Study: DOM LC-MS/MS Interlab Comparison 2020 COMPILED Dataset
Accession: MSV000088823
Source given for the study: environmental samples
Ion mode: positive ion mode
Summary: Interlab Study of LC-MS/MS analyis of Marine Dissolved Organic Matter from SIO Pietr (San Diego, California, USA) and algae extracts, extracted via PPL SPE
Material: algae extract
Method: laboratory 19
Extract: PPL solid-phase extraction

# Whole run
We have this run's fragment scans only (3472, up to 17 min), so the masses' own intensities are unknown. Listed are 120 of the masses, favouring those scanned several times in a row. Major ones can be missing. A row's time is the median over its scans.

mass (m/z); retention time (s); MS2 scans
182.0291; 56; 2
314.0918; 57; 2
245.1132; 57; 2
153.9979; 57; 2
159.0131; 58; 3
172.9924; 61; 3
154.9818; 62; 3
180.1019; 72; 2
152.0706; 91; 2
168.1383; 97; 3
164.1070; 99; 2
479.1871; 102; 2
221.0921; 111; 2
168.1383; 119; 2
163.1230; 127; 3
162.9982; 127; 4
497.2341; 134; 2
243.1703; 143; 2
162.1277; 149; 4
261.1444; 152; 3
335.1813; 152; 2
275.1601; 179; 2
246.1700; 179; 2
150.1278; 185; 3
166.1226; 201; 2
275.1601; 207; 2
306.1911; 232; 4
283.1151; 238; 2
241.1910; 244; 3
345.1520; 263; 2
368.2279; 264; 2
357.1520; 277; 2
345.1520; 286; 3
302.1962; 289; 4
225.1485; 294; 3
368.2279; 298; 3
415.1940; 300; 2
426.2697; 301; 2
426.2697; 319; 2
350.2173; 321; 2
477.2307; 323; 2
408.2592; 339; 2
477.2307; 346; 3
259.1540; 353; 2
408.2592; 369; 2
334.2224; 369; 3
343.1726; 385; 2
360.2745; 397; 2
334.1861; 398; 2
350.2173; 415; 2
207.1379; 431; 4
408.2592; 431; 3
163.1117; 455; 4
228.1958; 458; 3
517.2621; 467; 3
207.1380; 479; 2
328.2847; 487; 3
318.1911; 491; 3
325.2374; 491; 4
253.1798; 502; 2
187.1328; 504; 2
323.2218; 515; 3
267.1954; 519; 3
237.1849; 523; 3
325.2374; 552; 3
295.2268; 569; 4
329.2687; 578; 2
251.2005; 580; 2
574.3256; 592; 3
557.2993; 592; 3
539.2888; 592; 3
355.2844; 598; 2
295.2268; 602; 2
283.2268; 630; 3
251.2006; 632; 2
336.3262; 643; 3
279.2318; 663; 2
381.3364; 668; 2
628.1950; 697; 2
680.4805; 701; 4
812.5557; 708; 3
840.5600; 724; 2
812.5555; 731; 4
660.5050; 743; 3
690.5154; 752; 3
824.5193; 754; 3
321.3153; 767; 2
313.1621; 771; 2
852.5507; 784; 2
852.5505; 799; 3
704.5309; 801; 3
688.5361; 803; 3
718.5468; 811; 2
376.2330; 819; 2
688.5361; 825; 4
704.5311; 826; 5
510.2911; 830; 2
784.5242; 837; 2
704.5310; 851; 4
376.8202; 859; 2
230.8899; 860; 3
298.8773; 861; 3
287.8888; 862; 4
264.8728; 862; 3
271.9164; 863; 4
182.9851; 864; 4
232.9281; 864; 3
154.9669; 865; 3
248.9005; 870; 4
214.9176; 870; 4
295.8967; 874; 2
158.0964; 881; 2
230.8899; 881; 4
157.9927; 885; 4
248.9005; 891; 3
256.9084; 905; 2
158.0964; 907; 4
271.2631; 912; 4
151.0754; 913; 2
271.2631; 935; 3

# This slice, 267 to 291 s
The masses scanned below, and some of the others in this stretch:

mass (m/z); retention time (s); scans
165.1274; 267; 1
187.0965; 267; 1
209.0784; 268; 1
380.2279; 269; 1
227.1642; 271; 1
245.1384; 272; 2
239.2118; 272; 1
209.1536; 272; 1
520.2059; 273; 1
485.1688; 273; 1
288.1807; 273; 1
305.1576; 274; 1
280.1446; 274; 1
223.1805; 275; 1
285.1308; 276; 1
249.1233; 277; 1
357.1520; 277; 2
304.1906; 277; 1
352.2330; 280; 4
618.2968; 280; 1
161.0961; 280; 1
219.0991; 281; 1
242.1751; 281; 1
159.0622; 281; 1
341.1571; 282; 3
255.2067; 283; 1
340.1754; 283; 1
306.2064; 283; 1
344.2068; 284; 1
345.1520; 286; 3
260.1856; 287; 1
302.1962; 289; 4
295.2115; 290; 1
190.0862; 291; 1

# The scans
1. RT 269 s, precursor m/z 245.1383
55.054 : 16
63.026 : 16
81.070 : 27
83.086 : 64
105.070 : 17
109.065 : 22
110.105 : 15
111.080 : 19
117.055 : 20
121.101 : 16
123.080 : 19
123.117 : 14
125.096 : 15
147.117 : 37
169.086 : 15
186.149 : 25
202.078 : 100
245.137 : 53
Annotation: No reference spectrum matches. No formula scored well. Neutral losses: C6H10O5 to 83.086. By mass alone: 117.055 C5H9O3+, 111.080 C7H11O+, 109.065 C7H9O+, 83.086 C6H11+, 81.070 C6H9+.

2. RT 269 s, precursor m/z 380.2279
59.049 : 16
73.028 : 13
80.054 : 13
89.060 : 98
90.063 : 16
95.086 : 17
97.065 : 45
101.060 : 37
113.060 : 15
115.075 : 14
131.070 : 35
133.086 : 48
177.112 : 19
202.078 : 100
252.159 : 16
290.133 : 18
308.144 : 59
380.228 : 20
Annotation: C17H34NO8+; most likely C17H30O8 as [M+NH4]+. No structure assigned. This scan alone may not settle the call.

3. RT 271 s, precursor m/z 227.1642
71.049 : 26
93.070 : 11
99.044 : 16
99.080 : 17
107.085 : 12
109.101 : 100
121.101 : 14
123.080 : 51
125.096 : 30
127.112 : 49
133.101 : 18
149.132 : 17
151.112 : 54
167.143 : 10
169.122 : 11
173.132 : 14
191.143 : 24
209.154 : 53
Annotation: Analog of 7-methylidene-10-oxo-4-propan-2-ylundec-5-enoic acid (C=C(C=CC(CCC(=O)O)C(C)C)CCC(C)=O); mass difference -26.0157, -C2H2. So [M+H]+ of C13H22O3. The formula is firmer than the structure.

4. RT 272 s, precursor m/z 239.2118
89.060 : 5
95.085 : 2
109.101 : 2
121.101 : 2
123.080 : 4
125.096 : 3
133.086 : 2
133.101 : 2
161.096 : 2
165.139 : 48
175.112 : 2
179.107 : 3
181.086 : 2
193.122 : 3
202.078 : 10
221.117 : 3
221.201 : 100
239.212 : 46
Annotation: C14H27N2O+; most likely C14H26N2O as [M+H]+. No structure assigned.

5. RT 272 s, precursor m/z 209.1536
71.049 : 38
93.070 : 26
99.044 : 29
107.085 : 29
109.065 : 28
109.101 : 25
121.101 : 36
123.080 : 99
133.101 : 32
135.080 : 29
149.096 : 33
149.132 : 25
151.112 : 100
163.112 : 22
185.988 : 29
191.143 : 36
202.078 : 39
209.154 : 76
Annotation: C13H21O2+; most likely C13H20O2 as [M+H]+. No structure assigned.

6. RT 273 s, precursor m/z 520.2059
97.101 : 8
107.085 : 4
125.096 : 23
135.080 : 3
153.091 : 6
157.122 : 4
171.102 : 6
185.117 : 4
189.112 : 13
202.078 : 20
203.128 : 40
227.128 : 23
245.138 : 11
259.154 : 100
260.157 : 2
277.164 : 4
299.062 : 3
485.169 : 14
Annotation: C19H38NO13S+; most likely C19H34O13S as [M+NH4]+. No structure assigned.
Ranked candidates for C19H34O13S [M+NH4]+: COC(=O)CCCCCCCC(=O)OCC(O)COC1OC(CS(=O)(=O)O)C(O)C(O)C1O (in silico) (0.15) | COC(=O)CCCCCCCC(=O)OCC(CO)OC1OC(CS(=O)(=O)O)C(O)C(O)C1O (in silico) (0.03) | other (0.82)

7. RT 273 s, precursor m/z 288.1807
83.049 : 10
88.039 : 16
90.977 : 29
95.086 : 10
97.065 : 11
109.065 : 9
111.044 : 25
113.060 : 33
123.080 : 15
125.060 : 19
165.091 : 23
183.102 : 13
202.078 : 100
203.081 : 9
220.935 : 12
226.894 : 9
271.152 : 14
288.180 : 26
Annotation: The ion is C14H26NO5+. This scan alone may not settle the call.

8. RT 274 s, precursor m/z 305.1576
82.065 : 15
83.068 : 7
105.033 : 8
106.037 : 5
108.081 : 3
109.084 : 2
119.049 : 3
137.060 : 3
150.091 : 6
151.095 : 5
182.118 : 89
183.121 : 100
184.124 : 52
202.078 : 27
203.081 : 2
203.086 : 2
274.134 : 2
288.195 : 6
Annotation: Ion formula probably C17H22NO4+. What was isolated is the M+1 isotope of that ion.

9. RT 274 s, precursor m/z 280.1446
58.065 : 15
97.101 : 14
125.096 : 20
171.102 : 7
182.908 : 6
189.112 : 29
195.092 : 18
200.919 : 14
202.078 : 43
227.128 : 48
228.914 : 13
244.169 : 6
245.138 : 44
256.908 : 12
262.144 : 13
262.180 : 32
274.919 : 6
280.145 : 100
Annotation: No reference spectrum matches. No formula scored well. By mass alone: 97.101 C7H13+, 58.065 C3H8N+.

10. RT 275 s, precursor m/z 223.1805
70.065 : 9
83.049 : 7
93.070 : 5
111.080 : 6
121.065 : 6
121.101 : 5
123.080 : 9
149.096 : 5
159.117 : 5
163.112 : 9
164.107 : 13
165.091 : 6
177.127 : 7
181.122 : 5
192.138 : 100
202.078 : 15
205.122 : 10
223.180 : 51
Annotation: C13H23N2O+; most likely C13H22N2O as [M+H]+. No structure assigned.

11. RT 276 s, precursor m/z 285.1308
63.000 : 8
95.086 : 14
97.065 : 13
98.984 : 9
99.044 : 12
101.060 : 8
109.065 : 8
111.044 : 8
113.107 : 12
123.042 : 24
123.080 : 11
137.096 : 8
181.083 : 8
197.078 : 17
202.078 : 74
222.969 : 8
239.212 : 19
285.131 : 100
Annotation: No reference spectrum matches. No formula scored well. By mass alone: 113.107 C6H13N2+, 101.060 C5H9O2+, 99.044 C5H7O2+, 97.065 C6H9O+, 95.086 C7H11+.

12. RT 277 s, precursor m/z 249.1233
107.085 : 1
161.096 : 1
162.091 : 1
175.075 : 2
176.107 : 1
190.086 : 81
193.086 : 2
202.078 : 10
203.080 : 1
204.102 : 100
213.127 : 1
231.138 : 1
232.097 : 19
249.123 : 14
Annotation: C13H17N2O3+; most likely C13H16N2O3 as [M+H]+. No structure assigned.
Ranked candidates for C13H16N2O3 [M+H]+: 2-(5-methoxy-1,3-dimethyl-2-oxoindol-3-yl)acetamide, COc1ccc2c(c1)C(C)(CC(N)=O)C(=O)N2C (0.30) | other (0.70)

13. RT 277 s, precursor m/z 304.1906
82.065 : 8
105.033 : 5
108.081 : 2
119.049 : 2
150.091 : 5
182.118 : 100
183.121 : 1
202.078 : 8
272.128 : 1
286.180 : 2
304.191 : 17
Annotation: The ion is C18H26NO3+.

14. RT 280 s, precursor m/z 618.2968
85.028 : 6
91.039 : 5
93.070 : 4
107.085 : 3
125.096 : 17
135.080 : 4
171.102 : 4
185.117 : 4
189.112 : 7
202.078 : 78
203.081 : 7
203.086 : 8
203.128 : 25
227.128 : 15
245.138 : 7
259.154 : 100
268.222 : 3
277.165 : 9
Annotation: C25H48NO16+; most likely C25H44O16 as [M+NH4]+. No structure assigned.

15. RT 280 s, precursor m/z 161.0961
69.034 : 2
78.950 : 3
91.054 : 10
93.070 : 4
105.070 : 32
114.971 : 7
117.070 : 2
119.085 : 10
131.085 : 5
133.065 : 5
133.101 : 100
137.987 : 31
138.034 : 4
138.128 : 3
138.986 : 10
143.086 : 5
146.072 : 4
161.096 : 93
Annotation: The ion is C11H13O+. Possibly formed in the source.

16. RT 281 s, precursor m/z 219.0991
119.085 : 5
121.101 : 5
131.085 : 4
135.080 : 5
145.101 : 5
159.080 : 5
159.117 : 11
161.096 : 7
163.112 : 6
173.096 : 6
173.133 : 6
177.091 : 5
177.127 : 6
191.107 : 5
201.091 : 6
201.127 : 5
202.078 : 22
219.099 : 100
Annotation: Ion formula probably C11H16NaO3+. This spectrum alone may not be enough to confirm it.

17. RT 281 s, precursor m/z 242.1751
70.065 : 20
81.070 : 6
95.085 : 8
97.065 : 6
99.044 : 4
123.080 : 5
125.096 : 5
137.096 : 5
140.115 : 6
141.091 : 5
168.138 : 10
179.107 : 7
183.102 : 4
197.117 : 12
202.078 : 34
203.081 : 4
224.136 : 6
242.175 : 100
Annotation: Ion formula probably C13H24NO3+.

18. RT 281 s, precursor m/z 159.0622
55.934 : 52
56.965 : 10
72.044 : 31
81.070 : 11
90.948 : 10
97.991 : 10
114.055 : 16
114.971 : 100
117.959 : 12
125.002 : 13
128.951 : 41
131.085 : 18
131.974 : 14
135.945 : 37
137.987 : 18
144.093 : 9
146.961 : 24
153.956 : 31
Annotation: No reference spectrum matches. No formula scored well. By mass alone: 114.055 C5H8NO2+.

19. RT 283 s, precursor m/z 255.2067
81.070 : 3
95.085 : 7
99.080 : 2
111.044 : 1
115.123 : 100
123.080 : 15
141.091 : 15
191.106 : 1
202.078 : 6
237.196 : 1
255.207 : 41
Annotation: The ion is C14H27N2O2+.

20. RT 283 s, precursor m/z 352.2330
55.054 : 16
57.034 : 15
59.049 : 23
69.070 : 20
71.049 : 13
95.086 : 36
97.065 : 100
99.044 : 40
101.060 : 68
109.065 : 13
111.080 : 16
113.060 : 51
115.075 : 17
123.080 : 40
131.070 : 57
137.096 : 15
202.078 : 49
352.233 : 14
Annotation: C16H34NO7+; most likely C16H30O7 as [M+NH4]+. No structure assigned.

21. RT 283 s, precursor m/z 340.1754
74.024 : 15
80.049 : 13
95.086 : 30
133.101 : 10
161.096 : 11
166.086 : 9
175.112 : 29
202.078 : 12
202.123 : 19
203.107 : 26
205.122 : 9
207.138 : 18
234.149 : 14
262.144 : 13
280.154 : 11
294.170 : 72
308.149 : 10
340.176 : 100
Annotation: C17H26NO6+; most likely C17H25NO6 as [M+H]+. No structure assigned.

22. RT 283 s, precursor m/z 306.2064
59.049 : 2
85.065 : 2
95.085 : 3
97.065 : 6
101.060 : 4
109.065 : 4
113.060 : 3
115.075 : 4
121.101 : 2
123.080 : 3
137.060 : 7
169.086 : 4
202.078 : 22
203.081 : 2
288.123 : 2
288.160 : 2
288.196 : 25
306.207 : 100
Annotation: C18H28NO3+; most likely C18H27NO3 as [M+H]+. No structure assigned.
Ranked candidates for C18H27NO3 [M+H]+: CC(CCC(=O)O)C1CCC2C3CCC(=O)NC3=CCC12C (0.06) | Iromycin d, CCCc1c(CC=C(C)CC=CC(C)O)[nH]c(=O)c(C)c1O (0.06) | CC(=CCC(O)C(C)=Cc1coc(C)n1)CCCC(C)C=O (0.03) | other (0.85)

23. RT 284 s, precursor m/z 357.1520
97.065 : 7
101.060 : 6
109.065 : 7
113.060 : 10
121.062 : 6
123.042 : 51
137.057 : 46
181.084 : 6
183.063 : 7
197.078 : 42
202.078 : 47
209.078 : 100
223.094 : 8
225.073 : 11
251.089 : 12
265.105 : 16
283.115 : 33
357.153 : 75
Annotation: C15H26NaO8+; most likely C15H26O8 as [M+Na]+. No structure assigned.

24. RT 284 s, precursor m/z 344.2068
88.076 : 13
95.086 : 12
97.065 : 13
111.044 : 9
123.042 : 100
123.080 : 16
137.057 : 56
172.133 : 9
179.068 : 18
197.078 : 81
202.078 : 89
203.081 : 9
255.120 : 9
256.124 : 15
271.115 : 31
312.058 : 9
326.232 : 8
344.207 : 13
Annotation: Ion formula probably C17H30NO6+. This scan alone may not settle the call. Some main peaks are unassigned, so the spectrum may be mixed.

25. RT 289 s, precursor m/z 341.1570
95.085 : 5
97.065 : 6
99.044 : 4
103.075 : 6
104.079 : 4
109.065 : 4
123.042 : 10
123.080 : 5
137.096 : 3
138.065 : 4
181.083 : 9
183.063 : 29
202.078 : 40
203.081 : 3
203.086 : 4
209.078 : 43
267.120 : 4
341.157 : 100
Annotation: C15H26NaO7+; most likely C15H26O7 as [M+Na]+. No structure assigned.

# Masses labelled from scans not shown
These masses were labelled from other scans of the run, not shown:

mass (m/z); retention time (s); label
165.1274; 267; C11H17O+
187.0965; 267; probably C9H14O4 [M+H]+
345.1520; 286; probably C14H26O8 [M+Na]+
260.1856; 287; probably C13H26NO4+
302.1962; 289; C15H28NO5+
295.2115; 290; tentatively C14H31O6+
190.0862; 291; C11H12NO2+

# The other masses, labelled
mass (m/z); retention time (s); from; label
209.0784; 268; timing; probably [M+Na]+ of the molecule that gives 187.0965 (C9H14O4)
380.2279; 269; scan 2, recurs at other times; probably C17H30O8 [M+NH4]+ (perhaps background, or a peak's tail)
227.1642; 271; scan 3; probably C13H22O3 [M+H]+
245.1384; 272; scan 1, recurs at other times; unknown (perhaps background, or a peak's tail)
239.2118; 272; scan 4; probably C14H26N2O [M+H]+
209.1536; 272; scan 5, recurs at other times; probably C13H20O2 [M+H]+ (perhaps background, or a peak's tail)
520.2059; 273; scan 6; probably C19H34O13S [M+NH4]+
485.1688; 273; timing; probably [M+H-H2O]+ of the molecule that gives 520.2059 (C19H34O13S)
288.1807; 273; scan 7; probably C14H26NO5+
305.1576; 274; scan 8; perhaps an isotope peak of C17H22NO4+
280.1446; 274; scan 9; unknown
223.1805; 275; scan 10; probably C13H22N2O [M+H]+
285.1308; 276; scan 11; unknown
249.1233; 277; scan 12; probably C13H16N2O3 [M+H]+
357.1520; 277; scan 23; probably C15H26O8 [M+Na]+
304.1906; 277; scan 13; C18H26NO3+
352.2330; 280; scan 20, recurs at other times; probably C16H30O7 [M+NH4]+ (perhaps background, or a peak's tail)
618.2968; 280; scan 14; probably C25H44O16 [M+NH4]+
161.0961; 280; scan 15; C11H13O+
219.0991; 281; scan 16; tentatively C11H16NaO3+
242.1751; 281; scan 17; tentatively C13H24NO3+
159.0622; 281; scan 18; unknown
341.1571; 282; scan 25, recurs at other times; probably C15H26O7 [M+Na]+ (perhaps background, or a peak's tail)
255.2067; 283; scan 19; C14H27N2O2+
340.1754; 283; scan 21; probably C17H25NO6 [M+H]+
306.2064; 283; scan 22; probably C18H27NO3 [M+H]+
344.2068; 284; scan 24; tentatively C17H30NO6+ (the spectrum may be mixed)

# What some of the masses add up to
- At 267 s, 2 masses probably come from one molecule, C9H14O4: 187.0965 [M+H]+ and 209.0784 [M+Na]+.
- At 273 s, 2 masses probably come from one molecule, C19H34O13S: 520.2059 [M+NH4]+ and 485.1688 [M+H-H2O]+.